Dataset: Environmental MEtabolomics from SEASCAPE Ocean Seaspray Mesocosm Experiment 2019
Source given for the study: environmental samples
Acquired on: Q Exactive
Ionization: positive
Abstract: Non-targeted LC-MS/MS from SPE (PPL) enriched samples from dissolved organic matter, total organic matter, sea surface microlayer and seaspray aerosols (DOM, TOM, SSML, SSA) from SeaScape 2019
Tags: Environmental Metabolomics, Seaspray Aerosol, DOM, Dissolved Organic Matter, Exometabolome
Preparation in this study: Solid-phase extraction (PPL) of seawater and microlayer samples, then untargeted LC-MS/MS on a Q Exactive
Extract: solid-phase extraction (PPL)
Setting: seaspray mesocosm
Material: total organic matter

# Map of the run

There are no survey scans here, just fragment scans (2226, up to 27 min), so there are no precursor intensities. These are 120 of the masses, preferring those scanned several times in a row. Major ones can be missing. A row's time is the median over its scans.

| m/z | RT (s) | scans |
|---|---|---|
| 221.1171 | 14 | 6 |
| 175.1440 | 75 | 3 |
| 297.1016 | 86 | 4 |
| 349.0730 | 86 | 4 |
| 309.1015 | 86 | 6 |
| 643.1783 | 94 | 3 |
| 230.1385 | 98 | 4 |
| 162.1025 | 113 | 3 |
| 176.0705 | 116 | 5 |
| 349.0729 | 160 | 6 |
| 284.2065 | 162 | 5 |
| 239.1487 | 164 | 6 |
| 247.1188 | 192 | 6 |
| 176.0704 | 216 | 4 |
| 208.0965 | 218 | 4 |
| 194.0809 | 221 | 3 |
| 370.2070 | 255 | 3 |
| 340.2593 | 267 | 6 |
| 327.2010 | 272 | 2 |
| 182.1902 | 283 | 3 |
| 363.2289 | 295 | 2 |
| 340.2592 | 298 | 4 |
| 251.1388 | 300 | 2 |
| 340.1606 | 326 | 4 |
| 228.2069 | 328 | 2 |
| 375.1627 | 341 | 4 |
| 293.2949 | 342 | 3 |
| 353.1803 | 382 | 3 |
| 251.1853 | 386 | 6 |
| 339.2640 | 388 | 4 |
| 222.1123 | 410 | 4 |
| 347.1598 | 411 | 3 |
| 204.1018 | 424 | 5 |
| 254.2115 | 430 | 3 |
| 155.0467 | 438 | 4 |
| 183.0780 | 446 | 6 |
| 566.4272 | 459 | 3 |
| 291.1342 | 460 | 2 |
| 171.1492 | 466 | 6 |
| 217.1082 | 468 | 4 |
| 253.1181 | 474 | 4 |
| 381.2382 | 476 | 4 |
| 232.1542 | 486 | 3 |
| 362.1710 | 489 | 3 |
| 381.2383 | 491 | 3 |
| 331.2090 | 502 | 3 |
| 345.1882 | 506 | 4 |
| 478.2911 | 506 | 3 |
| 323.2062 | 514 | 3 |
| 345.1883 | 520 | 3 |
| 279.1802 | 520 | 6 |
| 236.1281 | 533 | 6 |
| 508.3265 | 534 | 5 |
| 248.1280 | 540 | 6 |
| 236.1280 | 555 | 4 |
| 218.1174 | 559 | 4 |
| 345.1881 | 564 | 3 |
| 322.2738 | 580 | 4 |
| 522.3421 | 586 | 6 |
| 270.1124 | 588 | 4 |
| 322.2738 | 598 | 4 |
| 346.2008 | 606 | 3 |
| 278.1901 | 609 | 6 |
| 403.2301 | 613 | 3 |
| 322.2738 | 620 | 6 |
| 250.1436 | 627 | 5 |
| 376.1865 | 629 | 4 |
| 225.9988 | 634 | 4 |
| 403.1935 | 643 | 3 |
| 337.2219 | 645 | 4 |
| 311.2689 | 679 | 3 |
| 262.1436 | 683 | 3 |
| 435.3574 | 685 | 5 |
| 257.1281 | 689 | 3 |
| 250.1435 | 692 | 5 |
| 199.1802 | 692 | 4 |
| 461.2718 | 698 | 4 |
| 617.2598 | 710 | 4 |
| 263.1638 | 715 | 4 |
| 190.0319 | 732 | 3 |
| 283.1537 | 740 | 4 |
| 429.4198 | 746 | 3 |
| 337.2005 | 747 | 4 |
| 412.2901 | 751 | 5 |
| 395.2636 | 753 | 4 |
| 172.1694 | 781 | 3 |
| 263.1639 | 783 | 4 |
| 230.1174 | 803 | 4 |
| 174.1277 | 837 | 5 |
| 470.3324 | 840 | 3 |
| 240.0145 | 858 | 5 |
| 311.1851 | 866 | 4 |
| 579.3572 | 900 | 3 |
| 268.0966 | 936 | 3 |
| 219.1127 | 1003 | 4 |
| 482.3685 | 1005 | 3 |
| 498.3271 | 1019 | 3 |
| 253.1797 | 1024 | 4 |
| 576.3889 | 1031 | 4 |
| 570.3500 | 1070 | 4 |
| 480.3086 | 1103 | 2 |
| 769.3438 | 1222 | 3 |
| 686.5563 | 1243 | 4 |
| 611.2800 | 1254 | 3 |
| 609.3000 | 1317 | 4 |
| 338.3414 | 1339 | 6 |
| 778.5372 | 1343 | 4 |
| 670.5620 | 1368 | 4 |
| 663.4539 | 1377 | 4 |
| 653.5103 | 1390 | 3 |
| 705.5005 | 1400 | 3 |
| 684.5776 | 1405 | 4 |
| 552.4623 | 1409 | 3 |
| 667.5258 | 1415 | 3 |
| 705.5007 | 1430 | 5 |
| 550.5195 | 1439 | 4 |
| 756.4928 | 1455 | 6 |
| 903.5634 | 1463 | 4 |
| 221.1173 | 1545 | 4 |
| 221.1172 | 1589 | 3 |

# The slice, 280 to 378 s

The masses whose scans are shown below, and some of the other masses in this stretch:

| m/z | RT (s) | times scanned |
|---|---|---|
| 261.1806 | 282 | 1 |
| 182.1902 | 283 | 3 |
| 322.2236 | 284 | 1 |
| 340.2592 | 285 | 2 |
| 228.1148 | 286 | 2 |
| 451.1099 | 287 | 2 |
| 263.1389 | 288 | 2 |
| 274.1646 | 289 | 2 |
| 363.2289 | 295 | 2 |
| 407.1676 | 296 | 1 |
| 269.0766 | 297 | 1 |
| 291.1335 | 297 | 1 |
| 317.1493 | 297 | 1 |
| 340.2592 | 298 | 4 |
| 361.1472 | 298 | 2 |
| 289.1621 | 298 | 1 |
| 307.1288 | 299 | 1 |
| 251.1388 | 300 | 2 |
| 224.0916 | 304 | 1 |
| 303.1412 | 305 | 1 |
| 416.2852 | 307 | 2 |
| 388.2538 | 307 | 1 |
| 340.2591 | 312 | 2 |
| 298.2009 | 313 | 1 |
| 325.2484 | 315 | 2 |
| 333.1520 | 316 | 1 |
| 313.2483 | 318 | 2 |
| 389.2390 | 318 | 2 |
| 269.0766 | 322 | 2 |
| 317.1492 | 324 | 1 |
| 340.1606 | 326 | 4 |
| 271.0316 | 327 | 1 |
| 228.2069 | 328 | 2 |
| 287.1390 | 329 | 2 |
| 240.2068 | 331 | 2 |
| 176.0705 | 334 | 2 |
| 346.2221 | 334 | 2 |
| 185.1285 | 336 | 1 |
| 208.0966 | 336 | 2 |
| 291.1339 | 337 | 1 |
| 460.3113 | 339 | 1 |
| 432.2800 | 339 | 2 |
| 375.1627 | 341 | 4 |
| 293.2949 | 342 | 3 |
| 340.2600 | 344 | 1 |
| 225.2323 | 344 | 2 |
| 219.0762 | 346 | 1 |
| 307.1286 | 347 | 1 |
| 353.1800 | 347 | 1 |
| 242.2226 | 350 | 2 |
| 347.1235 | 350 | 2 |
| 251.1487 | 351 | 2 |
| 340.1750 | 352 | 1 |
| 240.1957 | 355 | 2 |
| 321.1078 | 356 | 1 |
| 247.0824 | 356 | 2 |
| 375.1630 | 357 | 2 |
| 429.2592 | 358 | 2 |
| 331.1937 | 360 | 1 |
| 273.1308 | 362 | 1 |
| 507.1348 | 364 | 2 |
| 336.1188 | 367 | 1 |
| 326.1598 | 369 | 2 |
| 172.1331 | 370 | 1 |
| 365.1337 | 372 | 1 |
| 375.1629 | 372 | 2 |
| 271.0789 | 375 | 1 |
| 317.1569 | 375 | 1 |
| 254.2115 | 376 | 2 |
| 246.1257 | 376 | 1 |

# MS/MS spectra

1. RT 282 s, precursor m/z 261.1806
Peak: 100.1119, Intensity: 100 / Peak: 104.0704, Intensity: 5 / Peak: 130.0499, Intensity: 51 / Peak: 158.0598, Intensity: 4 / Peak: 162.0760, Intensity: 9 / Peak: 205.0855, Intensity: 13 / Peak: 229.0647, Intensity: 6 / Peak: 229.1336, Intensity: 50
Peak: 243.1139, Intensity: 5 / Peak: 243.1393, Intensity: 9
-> Likely formula C12H24N2O4 ([M+H]+, ion C12H25N2O4+). Confidence 0.90. Likely class: Carboxylic acids and derivatives.
Assigned peaks: 100.1119 C6H14N+ | 104.0704 C4H10NO2+ | 130.0499 C5H8NO3+ | 162.0760 C6H12NO4+ (loss of C6H13N)

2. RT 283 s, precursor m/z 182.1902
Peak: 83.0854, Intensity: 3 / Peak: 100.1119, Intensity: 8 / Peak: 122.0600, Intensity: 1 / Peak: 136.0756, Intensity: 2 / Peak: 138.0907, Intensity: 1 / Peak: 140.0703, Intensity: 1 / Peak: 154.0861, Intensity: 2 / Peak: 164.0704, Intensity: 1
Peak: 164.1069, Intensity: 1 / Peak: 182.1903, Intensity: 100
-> Composition C12H24N+; not identified further. Confidence 1.00.
Assigned peaks: 83.0854 C6H11+ (loss of C6H13N) | 100.1119 C6H14N+ (loss of C6H10) | 182.1903 C12H24N+ precursor

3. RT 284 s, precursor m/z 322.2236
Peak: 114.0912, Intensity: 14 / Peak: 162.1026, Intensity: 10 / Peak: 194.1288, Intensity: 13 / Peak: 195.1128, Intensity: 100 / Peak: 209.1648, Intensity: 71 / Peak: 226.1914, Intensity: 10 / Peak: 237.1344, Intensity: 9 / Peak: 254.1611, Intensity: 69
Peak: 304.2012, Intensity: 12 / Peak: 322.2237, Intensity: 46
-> Ion formula probably C16H28N5O2+. Confidence 0.51.
Assigned peaks: 114.0912 C6H12NO+ | 162.1026 C9H12N3+ | 194.1288 C10H16N3O+ | 195.1128 C10H15N2O2+ | 209.1648 C12H21N2O+ | 226.1914 C12H24N3O+ (loss of C4H4N2O) | 237.1344 C11H17N4O2+ (loss of C5H11N) | 254.1611 C11H20N5O2+ (loss of C5H8) | 322.2237 C16H28N5O2+ precursor

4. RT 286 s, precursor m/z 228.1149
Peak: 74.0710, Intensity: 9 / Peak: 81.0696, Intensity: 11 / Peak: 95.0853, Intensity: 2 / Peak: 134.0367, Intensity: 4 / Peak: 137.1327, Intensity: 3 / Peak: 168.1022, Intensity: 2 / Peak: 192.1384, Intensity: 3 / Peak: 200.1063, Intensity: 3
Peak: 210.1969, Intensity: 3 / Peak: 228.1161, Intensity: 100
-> Mass differences fit HCl to 192.1384. Small ions: 137.1327 C10H17+, 95.0853 C7H11+, 81.0696 C6H9+, 74.0710 C2H8N3+. No confident formula. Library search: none.

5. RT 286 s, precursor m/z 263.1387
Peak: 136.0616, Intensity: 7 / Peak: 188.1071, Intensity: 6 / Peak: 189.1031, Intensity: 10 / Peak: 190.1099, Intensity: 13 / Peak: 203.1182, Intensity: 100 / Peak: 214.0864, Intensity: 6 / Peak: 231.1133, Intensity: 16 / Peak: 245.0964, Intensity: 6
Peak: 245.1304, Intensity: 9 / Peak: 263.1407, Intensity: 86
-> Mass differences fit CH4O to 231.1133, C2H4O2 to 203.1182. Formula candidates: C14H19N2O3+, score 0.87. Under C14H19N2O3+: peaks explained: 231.1133 C13H15N2O2+, 214.0864 C13H12NO2+, 203.1182 C12H15N2O+, 189.1031 C11H13N2O+, 188.1071 C12H14NO+. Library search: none.

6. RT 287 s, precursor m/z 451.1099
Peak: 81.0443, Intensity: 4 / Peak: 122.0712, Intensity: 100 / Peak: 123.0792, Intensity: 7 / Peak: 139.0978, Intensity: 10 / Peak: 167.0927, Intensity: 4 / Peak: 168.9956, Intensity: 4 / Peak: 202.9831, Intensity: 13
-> Small ions: 139.0978 C6H11N4+, 122.0712 C6H8N3+. Formula candidates: C19H23N4O5S2+, score 0.33. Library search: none.

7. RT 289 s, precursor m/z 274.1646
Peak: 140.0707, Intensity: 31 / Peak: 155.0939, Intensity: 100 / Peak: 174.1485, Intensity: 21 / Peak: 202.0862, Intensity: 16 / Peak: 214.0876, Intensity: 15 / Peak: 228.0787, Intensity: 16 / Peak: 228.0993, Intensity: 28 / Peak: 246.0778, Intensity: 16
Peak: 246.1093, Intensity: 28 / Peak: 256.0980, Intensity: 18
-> Small ions: 174.1485 C9H20NO2+, 140.0707 C7H10NO2+. Formula candidates: C13H24NO5+, score 0.20. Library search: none.

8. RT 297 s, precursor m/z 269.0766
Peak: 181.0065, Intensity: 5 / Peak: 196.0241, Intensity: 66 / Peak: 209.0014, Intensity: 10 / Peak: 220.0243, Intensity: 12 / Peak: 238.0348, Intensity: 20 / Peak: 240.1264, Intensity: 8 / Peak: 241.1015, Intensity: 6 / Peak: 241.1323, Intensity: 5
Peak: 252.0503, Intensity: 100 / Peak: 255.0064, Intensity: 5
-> Mass differences fit NH3 to 252.0503, CH5N to 238.0348. Formula candidates: C11H13N2O6+, score 0.97. The first would be C11H12N2O6 as [M+H]+. Under C11H13N2O6+: assigned product ions: 252.0503 C11H10NO6+, 238.0348 C10H8NO6+, 220.0243 C10H6NO5+, 196.0241 C8H6NO5+. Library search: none.

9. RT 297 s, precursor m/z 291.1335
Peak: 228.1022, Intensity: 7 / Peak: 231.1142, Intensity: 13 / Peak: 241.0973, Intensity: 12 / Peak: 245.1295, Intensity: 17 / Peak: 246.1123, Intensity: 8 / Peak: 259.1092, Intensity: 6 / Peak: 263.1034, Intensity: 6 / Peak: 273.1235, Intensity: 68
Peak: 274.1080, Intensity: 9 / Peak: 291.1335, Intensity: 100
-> Likely formula C15H18N2O4 ([M+H]+, ion C15H19N2O4+). Confidence 0.84.
Assigned peaks: 228.1022 C14H14NO2+ (loss of CH5NO2) | 241.0973 C14H13N2O2+ | 246.1123 C14H16NO3+ (loss of CH3NO) | 263.1034 C13H15N2O4+ (loss of C2H4) | 273.1235 C15H17N2O3+ (loss of H2O) | 274.1080 C15H16NO4+ (loss of NH3) | 291.1335 C15H19N2O4+ precursor
Ranked candidates for C15H18N2O4 [M+H]+: 11-Demethyltomaymycin, CC=C1CC2C(O)Nc3cc(O)c(OC)cc3C(=O)N2C1 (7%) | Limazepine B1, CCC1=CN2C(=O)c3ccc(OC)c(O)c3NC(O)C2C1 (6%) | C=C1CC2C(O)Nc3cc(OC)c(OC)cc3C(=O)N2C1 (4%) | something else (83%)

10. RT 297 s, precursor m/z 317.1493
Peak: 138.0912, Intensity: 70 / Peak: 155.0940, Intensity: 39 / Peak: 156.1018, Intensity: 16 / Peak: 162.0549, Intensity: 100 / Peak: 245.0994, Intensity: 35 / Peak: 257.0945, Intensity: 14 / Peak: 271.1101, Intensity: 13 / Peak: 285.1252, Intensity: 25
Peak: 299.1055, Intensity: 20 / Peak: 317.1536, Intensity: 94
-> Formula candidates: C17H21N2O4+, score 0.89. The first would be C17H20N2O4 as [M+H]+. Under C17H21N2O4+: fragments: 162.0549 C9H8NO2+, 156.1018 C8H14NO2+, 138.0912 C8H12NO+. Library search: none.

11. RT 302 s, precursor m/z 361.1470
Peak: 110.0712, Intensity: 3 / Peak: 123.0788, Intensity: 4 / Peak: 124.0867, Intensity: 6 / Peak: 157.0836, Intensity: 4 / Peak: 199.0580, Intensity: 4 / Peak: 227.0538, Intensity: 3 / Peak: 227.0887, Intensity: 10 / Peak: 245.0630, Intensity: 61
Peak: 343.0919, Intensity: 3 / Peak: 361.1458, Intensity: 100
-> Likely formula C14H26O9 ([M+Na]+, ion C14H26NaO9+). Confidence 0.87.
Assigned peaks: 123.0788 C6H12NaO+ | 157.0836 C6H14NaO3+ | 199.0580 C7H12NaO5+ | 227.0887 C9H16NaO5+ | 245.0630 C8H14NaO7+ | 361.1458 C14H26NaO9+ precursor

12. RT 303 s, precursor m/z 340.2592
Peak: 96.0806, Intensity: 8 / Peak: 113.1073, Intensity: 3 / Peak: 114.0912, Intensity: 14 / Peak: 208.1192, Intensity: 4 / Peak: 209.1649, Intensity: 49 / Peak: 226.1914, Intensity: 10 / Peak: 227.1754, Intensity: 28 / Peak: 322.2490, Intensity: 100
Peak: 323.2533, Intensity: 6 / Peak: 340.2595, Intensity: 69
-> Likely O=C1CCCCCNC(=O)CCCCCNC(=O)CCCCCN1 (C18H33N3O3, [M+H]+). Confidence 0.74. Likely class: Lactams.
Assigned peaks: 96.0806 C6H10N+ | 114.0912 C6H12NO+ | 209.1649 C12H21N2O+ | 226.1914 C12H24N3O+ | 227.1754 C12H23N2O2+ | 322.2490 C18H32N3O2+ (loss of H2O) | 340.2595 C18H34N3O3+ precursor
Ranked candidates for C18H33N3O3 [M+H]+: O=C1CCCCCNC(=O)CCCCCNC(=O)CCCCCN1 (74%) | something else (26%)

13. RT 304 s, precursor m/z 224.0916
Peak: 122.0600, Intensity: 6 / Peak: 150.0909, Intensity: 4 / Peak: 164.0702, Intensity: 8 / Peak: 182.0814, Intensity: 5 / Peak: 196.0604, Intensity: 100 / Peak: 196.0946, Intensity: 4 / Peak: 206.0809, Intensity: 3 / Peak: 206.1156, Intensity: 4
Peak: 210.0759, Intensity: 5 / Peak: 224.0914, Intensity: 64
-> Composition C11H14NO4+; not identified further. Confidence 1.00.
Assigned peaks: 122.0600 C7H8NO+ | 164.0702 C9H10NO2+ (loss of C2H4O2) | 182.0814 C9H12NO3+ (loss of C2H2O) | 196.0604 C9H10NO4+ (loss of C2H4) | 210.0759 C10H12NO4+ (loss of CH2) | 224.0914 C11H14NO4+ precursor

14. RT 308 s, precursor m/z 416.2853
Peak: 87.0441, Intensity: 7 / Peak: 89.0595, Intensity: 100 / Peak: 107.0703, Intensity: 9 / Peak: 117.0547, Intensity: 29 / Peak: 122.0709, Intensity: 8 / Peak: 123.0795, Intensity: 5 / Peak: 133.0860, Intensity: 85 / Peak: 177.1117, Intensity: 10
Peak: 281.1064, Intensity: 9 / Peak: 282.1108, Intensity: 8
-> Likely formula C18H38O9 ([M+NH4]+, ion C18H42NO9+). Confidence 0.93. Likely class: Organooxygen compounds.
Assigned peaks: 87.0441 C4H7O2+ | 89.0595 C4H9O2+ | 107.0703 C4H11O3+ | 117.0547 C5H9O3+ | 123.0795 C8H11O+ | 133.0860 C6H13O3+ | 177.1117 C8H17O4+
Ranked candidates for C18H38O9 [M+NH4]+: 3,6,9,12,15,18,21,24-octaoxahexacosan-1-ol, CCOCCOCCOCCOCCOCCOCCOCCOCCO (22%) | OCCOCCOCCOCCCCOCCOCCOCCOCCO (11%) | something else (67%)

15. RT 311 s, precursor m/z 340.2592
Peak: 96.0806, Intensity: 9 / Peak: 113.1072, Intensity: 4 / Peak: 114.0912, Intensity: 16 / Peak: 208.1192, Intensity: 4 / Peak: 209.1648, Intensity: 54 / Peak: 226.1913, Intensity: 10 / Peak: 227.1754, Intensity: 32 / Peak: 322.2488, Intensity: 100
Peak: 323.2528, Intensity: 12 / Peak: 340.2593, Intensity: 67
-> Likely O=C1CCCCCNC(=O)CCCCCNC(=O)CCCCCN1 (C18H33N3O3, [M+H]+). Confidence 0.75. Likely class: Lactams.
Assigned peaks: 96.0806 C6H10N+ | 113.1072 C6H13N2+ | 114.0912 C6H12NO+ | 209.1648 C12H21N2O+ | 226.1913 C12H24N3O+ | 227.1754 C12H23N2O2+ | 322.2488 C18H32N3O2+ (loss of H2O) | 340.2593 C18H34N3O3+ precursor
Ranked candidates for C18H33N3O3 [M+H]+: O=C1CCCCCNC(=O)CCCCCNC(=O)CCCCCN1 (75%) | something else (25%)

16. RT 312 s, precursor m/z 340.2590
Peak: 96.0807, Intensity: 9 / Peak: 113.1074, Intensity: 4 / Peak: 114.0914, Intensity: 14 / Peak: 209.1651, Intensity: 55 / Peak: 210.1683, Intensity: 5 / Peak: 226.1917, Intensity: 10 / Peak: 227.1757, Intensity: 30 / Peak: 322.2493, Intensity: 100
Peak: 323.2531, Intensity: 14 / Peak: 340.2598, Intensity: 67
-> Likely O=C1CCCCCNC(=O)CCCCCNC(=O)CCCCCN1 (C18H33N3O3, [M+H]+). Confidence 0.75. Likely class: Lactams.
Assigned peaks: 96.0807 C6H10N+ | 113.1074 C6H13N2+ | 114.0914 C6H12NO+ | 209.1651 C12H21N2O+ | 226.1917 C12H24N3O+ | 227.1757 C12H23N2O2+ | 322.2493 C18H32N3O2+ (loss of H2O) | 340.2598 C18H34N3O3+ precursor
Ranked candidates for C18H33N3O3 [M+H]+: O=C1CCCCCNC(=O)CCCCCNC(=O)CCCCCN1 (75%) | something else (25%)

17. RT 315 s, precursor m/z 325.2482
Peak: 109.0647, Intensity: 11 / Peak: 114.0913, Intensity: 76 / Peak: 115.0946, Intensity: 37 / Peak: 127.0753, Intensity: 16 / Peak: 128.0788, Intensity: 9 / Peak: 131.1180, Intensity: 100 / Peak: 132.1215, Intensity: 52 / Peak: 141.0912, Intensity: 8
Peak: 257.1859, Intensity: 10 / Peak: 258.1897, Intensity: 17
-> Likely formula C18H32N2O3 ([M+H]+, ion C18H33N2O3+). Confidence 0.88.
Assigned peaks: 109.0647 C7H9O+ | 114.0913 C6H12NO+ | 127.0753 C7H11O2+ | 131.1180 C6H15N2O+ | 141.0912 C8H13O2+ | 257.1859 C13H25N2O3+ (loss of C5H8)

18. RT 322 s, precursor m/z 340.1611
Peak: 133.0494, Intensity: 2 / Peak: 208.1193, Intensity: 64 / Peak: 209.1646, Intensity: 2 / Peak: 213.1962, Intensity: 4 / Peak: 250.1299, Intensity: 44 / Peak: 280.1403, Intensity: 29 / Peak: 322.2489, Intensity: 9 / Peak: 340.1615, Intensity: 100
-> Mass differences fit C2H4O2 to 280.1403, C5H8O4 to 208.1193. No confident formula. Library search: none.

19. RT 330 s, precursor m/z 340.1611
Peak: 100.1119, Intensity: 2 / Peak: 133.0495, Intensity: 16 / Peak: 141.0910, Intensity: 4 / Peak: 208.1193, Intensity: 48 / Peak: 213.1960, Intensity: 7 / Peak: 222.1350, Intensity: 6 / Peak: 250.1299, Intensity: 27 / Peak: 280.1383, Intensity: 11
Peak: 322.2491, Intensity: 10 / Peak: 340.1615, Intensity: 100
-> Mass differences fit C5H8O4 to 208.1193. Small ions: 141.0910 C8H13O2+, 133.0495 C5H9O4+. No confident formula. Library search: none.

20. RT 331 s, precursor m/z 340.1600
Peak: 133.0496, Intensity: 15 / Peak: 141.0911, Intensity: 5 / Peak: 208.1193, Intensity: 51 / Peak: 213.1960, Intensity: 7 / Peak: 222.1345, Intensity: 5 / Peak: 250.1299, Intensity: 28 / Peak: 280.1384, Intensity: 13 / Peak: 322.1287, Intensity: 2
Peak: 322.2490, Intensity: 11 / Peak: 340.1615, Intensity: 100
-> Mass differences fit C2H4O2 to 280.1384. Small ions: 141.0911 C8H13O2+, 133.0496 C5H9O4+. No confident formula. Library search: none.

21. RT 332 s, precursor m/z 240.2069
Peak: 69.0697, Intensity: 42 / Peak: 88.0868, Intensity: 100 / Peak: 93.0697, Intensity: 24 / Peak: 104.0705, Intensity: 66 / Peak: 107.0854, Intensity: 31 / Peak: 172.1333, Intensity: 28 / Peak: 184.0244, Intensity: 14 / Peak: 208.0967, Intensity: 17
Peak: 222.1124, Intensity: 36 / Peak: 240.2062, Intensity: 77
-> Small ions: 107.0854 C8H11+, 93.0697 C7H9+, 88.0868 C3H10N3+, 69.0697 C5H9+. No confident formula. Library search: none.

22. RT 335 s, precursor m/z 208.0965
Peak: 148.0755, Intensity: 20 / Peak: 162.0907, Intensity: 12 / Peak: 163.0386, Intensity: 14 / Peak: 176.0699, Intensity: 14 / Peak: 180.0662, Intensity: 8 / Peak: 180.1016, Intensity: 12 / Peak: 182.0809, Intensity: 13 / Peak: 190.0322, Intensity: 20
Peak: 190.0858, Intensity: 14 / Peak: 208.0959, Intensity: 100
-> Composition C11H14NO3+; not identified further. Confidence 0.99.
Assigned peaks: 148.0755 C9H10NO+ (loss of C2H4O2) | 162.0907 C10H12NO+ (loss of CH2O2) | 163.0386 C9H7O3+ (loss of C2H7N) | 176.0699 C10H10NO2+ (loss of CH4O) | 180.0662 C9H10NO3+ (loss of C2H4) | 180.1016 C10H14NO2+ (loss of CO) | 182.0809 C9H12NO3+ (loss of C2H2) | 190.0858 C11H12NO2+ (loss of H2O) | 208.0959 C11H14NO3+ precursor

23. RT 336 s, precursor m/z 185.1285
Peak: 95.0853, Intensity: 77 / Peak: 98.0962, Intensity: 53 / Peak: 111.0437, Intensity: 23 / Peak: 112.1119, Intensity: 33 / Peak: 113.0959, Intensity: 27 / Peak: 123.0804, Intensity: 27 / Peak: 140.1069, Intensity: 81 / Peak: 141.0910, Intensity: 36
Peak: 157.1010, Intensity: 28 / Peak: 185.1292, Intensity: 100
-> Composition C9H17N2O2+; not identified further. Confidence 0.99.
Assigned peaks: 95.0853 C7H11+ (loss of C2H6N2O2) | 98.0962 C6H12N+ (loss of C3H5NO2) | 111.0437 C6H7O2+ (loss of C3H10N2) | 112.1119 C7H14N+ (loss of C2H3NO2) | 113.0959 C7H13O+ (loss of C2H4N2O) | 123.0804 C8H11O+ (loss of CH6N2O) | 140.1069 C8H14NO+ (loss of CH3NO) | 141.0910 C8H13O2+ (loss of CH4N2) | 185.1292 C9H17N2O2+ precursor

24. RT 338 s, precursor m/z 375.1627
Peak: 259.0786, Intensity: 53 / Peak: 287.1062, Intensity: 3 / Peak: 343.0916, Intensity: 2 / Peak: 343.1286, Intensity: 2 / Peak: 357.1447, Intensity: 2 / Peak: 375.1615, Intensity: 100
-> Ion formula probably C15H28NaO9+. This ion alone may not settle the call. Confidence 0.56.
Assigned peaks: 259.0786 C9H16NaO7+ | 375.1615 C15H28NaO9+ precursor

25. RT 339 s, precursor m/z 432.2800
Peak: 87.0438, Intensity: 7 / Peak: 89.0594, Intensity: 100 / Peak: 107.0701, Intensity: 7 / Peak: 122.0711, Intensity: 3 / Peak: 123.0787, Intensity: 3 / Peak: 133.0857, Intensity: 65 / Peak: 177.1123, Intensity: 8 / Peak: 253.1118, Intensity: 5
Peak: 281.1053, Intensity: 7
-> Likely Nonaethylene glycol, OCCOCCOCCOCCOCCOCCOCCOCCOCCO (C18H38O10, [M+NH4]+). Confidence 0.86. Likely class: Organooxygen compounds.
Assigned peaks: 87.0438 C4H7O2+ | 89.0594 C4H9O2+ (piece *CCOCCO) | 107.0701 C4H11O3+ (piece *OCCOCCO) | 133.0857 C6H13O3+ (piece *CCOCCOCCO) | 177.1123 C8H17O4+ (piece *CCOCCOCCOCCO)
Ranked candidates for C18H38O10 [M+NH4]+: Nonaethylene glycol, OCCOCCOCCOCCOCCOCCOCCOCCOCCO (86%) | something else (14%)

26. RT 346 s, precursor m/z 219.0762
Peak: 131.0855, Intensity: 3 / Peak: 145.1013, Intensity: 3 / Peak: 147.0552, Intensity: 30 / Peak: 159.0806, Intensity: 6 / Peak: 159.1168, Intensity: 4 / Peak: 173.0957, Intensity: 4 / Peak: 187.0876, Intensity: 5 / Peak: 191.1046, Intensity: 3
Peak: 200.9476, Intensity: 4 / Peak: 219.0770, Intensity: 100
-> Likely formula C11H10N2O3 ([M+H]+, ion C11H11N2O3+). Confidence 0.90.
Assigned peaks: 131.0855 C10H11+ (loss of CN2O3) | 147.0552 C8H7N2O+ (loss of C3H4O2) | 219.0770 C11H11N2O3+ precursor

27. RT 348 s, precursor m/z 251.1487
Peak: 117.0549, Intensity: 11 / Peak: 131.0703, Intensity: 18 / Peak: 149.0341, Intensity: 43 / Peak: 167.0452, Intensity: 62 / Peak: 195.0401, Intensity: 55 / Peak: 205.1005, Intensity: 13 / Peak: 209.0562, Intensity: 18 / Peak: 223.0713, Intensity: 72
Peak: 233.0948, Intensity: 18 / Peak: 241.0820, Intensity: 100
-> Composition C11H23O6+; not identified further. A better scan would help confirm this. Some main peaks are unassigned, so the spectrum may be mixed.

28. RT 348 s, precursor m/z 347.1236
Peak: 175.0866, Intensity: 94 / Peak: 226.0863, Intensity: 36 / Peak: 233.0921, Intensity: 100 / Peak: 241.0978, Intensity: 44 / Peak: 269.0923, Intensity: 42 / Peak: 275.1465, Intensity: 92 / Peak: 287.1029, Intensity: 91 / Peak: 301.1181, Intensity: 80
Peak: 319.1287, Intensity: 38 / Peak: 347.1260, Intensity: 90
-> Likely formula C17H18N2O6 ([M+H]+, ion C17H19N2O6+). Confidence 0.75.
Assigned peaks: 175.0866 C10H11N2O+ | 226.0863 C14H12NO2+ | 233.0921 C12H13N2O3+ | 241.0978 C14H13N2O2+ | 269.0923 C15H13N2O3+ (loss of C2H6O3) | 287.1029 C15H15N2O4+ (loss of C2H4O2) | 301.1181 C16H17N2O4+ (loss of CH2O2) | 319.1287 C16H19N2O5+ (loss of CO) | 347.1260 C17H19N2O6+ precursor

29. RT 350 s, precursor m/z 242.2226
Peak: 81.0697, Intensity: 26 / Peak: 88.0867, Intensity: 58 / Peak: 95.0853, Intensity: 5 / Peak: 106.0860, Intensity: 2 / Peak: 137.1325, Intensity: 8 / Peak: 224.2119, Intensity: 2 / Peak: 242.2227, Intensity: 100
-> Ion formula probably C13H28N3O+. Confidence 0.78.
Assigned peaks: 81.0697 C6H9+ | 88.0867 C3H10N3+ | 95.0853 C7H11+ | 137.1325 C10H17+ | 242.2227 C13H28N3O+ precursor

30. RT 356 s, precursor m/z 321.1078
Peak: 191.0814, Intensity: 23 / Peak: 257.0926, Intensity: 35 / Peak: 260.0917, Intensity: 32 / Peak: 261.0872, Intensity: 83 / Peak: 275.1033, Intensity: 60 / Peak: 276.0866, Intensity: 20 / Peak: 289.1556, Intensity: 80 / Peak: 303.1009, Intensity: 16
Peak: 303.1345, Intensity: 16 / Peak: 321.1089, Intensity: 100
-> Composition C15H17N2O6+; not identified further. Confidence 0.98.
Assigned peaks: 191.0814 C10H11N2O2+ | 257.0926 C14H13N2O3+ (loss of CH2O2 + H2O) | 260.0917 C14H14NO4+ (loss of CH3NO2) | 261.0872 C13H13N2O4+ (loss of C2H4O2) | 275.1033 C14H15N2O4+ (loss of CH2O2) | 276.0866 C14H14NO5+ (loss of CH3NO) | 321.1089 C15H17N2O6+ precursor

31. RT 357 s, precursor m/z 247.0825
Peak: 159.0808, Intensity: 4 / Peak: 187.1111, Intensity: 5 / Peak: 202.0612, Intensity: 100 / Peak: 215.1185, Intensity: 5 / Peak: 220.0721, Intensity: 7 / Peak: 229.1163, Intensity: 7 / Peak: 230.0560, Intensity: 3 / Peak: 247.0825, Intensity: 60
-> Mass differences fit CH3NO to 202.0612. Formula candidates: C11H11N4O3+, score 0.95. The first would be C11H10N4O3 as [M+H]+. Under C11H11N4O3+: assigned ions: 220.0721 C10H10N3O3+, 202.0612 C10H8N3O2+. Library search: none.

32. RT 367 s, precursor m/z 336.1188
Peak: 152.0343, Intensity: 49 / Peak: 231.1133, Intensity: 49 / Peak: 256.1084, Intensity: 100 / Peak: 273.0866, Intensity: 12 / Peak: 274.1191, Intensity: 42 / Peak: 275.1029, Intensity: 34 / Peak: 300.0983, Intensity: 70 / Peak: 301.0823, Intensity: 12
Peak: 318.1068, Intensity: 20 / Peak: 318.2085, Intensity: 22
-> Ion formula probably C15H18N3O6+. Confidence 0.65.
Assigned peaks: 152.0343 C7H6NO3+ | 231.1133 C13H15N2O2+ | 256.1084 C14H14N3O2+ (loss of CH4O4) | 273.0866 C14H13N2O4+ (loss of CH5NO2) | 274.1191 C14H16N3O3+ (loss of CH2O3) | 275.1029 C14H15N2O4+ (loss of CH3NO2) | 300.0983 C15H14N3O4+ (loss of 2 H2O) | 301.0823 C15H13N2O5+ (loss of H2O + NH3)
Ranked candidates for C15H17N3O6 [M+H]+: CC1=C(O)C(=O)C2=C(COC(N)=O)C3(O)C4C(CN3C2=C1O)N4C (14%) | COC1=C(C)C(O)=C2C(=C(COC(N)=O)C3(O)C4NC4CN23)C1=O (4%) | something else (82%)

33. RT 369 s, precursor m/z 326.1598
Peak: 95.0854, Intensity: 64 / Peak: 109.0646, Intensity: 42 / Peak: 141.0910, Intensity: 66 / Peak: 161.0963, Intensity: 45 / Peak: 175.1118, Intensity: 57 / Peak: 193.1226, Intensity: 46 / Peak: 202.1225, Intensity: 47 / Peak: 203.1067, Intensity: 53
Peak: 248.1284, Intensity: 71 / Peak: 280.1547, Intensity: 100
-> Likely formula C16H23NO6 ([M+H]+, ion C16H24NO6+). Confidence 0.93. Likely class: Carboxylic acids and derivatives.
Assigned peaks: 95.0854 C7H11+ | 109.0646 C7H9O+ | 141.0910 C8H13O2+ | 161.0963 C11H13O+ | 175.1118 C12H15O+ | 193.1226 C12H17O2+ | 202.1225 C13H16NO+ | 203.1067 C13H15O2+ | 248.1284 C14H18NO3+ (loss of C2H6O3) | 280.1547 C15H22NO4+ (loss of CH2O2)
Ranked candidates for C16H23NO6 [M+H]+: COC(=O)C(C)C=CC=C(C)C1CNC(C(=O)O)C1CC(=O)O (in silico) (8%) | CC(=CC=CC(C)(C)C(=O)O)C1CNC(C(=O)O)C1CC(=O)O (4%) | COC(=O)C1NCC(C(C)=CC=CC(C)C(=O)O)C1CC(=O)O (in silico) (3%) | COC(=O)CC1C(C(C)=CC=CC(C)C(=O)O)CNC1C(=O)O (in silico) (3%) | something else (82%)

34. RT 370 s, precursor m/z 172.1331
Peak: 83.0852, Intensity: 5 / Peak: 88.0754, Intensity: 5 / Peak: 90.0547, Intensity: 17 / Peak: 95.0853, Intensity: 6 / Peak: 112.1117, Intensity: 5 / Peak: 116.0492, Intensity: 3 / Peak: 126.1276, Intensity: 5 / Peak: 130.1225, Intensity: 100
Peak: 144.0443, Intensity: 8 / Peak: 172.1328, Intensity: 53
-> Likely formula C9H17NO2 ([M+H]+, ion C9H18NO2+). Confidence 0.87.
Assigned peaks: 83.0852 C6H11+ (loss of C3H7NO2) | 88.0754 C4H10NO+ (loss of C5H8O) | 90.0547 C3H8NO2+ (loss of C6H10) | 95.0853 C7H11+ (loss of C2H7NO2) | 112.1117 C7H14N+ (loss of C2H4O2) | 126.1276 C8H16N+ (loss of CH2O2) | 130.1225 C7H16NO+ (loss of C2H2O) | 172.1328 C9H18NO2+ precursor

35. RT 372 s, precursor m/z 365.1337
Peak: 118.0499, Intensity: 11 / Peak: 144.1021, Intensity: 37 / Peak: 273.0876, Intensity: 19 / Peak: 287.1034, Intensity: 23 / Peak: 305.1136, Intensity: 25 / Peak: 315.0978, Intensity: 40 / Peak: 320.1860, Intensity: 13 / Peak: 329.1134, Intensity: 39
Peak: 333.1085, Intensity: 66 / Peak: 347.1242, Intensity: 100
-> Likely formula C17H20N2O7 ([M+H]+, ion C17H21N2O7+). Confidence 0.81.
Assigned peaks: 118.0499 C4H8NO3+ | 144.1021 C7H14NO2+ | 273.0876 C14H13N2O4+ (loss of C3H8O3) | 287.1034 C15H15N2O4+ (loss of C2H6O3) | 305.1136 C15H17N2O5+ (loss of C2H4O2) | 315.0978 C16H15N2O5+ | 329.1134 C17H17N2O5+ (loss of 2 H2O) | 333.1085 C16H17N2O6+ (loss of CH4O) | 347.1242 C17H19N2O6+ (loss of H2O)

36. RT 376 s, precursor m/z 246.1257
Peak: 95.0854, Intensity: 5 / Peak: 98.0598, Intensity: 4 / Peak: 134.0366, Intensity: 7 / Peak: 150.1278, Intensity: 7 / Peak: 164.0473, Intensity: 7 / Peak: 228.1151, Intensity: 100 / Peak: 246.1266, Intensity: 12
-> Ion formula probably C12H21ClNO2+. Confidence 0.63.
Assigned peaks: 95.0854 C7H11+ | 134.0366 C5H9ClNO+ | 150.1278 C10H16N+ (loss of C2H5ClO2) | 164.0473 C6H11ClNO2+ (loss of C6H10) | 228.1151 C12H19ClNO+ (loss of H2O) | 246.1266 C12H21ClNO2+ precursor
Ranked candidates for C12H20ClNO2 [M+H]+: CC(Cl)C(=O)N1CCC(O)C(CC2CC2)C1 (13%) | O=C1CC(CCl)CN1CC1CCCCC1O (7%) | O=C1CC(CCl)CN1CC1(O)CCCCC1 (4%) | O=C1CC(CCl)CN1CC1CCCC(O)C1 (4%) | something else (72%)

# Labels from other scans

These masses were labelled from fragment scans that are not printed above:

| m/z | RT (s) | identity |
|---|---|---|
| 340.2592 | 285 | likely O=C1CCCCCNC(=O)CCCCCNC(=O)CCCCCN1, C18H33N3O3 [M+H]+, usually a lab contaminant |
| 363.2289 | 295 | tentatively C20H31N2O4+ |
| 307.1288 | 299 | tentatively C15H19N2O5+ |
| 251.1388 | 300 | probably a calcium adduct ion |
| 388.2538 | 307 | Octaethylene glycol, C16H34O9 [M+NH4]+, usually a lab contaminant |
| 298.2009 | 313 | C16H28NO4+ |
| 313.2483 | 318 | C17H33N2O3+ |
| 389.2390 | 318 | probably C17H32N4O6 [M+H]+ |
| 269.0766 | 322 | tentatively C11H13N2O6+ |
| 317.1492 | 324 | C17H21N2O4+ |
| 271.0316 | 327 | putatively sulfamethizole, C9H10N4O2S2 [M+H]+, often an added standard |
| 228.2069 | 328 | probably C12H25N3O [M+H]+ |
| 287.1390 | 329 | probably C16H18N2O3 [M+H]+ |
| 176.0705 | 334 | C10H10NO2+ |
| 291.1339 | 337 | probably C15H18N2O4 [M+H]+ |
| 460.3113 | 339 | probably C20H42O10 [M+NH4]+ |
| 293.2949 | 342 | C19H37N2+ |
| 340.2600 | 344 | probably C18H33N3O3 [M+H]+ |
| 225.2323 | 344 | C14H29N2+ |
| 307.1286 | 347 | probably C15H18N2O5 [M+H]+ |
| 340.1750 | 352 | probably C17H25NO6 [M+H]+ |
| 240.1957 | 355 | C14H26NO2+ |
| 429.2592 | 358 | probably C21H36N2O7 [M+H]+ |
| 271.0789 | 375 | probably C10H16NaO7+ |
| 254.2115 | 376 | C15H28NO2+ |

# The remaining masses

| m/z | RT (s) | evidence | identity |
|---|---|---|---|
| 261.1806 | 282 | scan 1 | probably C12H24N2O4 [M+H]+ |
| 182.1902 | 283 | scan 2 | C12H24N+ |
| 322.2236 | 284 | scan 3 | tentatively C16H28N5O2+ |
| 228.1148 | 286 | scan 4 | unlabelled |
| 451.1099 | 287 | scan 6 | unlabelled |
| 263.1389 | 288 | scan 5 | unlabelled |
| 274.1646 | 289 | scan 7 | unlabelled |
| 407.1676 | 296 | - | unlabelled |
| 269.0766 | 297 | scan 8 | unlabelled |
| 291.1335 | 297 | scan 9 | probably C15H18N2O4 [M+H]+ |
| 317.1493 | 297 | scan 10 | unlabelled |
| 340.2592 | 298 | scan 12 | likely O=C1CCCCCNC(=O)CCCCCNC(=O)CCCCCN1, C18H33N3O3 [M+H]+, usually a lab contaminant |
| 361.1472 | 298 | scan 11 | probably C14H26O9 [M+Na]+ |
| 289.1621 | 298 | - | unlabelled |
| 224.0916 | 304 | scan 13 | C11H14NO4+ |
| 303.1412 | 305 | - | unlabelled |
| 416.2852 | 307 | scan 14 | probably C18H38O9 [M+NH4]+ |
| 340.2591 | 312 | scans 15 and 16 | likely O=C1CCCCCNC(=O)CCCCCNC(=O)CCCCCN1, C18H33N3O3 [M+H]+, usually a lab contaminant |
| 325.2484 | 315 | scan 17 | probably C18H32N2O3 [M+H]+ |
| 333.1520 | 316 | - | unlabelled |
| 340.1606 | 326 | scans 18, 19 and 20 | unlabelled |
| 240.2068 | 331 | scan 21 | unlabelled |
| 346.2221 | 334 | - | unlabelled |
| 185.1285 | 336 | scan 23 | C9H17N2O2+ |
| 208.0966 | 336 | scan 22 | C11H14NO3+ |
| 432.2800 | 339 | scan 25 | likely Nonaethylene glycol, C18H38O10 [M+NH4]+, usually a lab contaminant |
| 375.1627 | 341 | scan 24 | tentatively C15H28NaO9+ |
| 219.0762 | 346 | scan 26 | probably C11H10N2O3 [M+H]+ |
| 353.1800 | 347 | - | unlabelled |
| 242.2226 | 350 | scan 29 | tentatively C13H28N3O+ |
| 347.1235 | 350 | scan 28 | probably C17H18N2O6 [M+H]+ |
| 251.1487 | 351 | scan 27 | probably C11H23O6+ (the spectrum may be mixed) |
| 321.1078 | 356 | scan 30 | C15H17N2O6+ |
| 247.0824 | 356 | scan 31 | unlabelled |
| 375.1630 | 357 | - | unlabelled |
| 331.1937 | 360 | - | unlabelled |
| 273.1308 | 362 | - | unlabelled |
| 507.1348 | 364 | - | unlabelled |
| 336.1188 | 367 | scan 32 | tentatively C15H18N3O6+ |
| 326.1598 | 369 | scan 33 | probably C16H23NO6 [M+H]+ |
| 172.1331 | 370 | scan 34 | probably C9H17NO2 [M+H]+ |
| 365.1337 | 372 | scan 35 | probably C17H20N2O7 [M+H]+ |
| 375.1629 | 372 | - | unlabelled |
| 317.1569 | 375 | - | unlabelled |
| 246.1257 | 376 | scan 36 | tentatively C12H21ClNO2+ |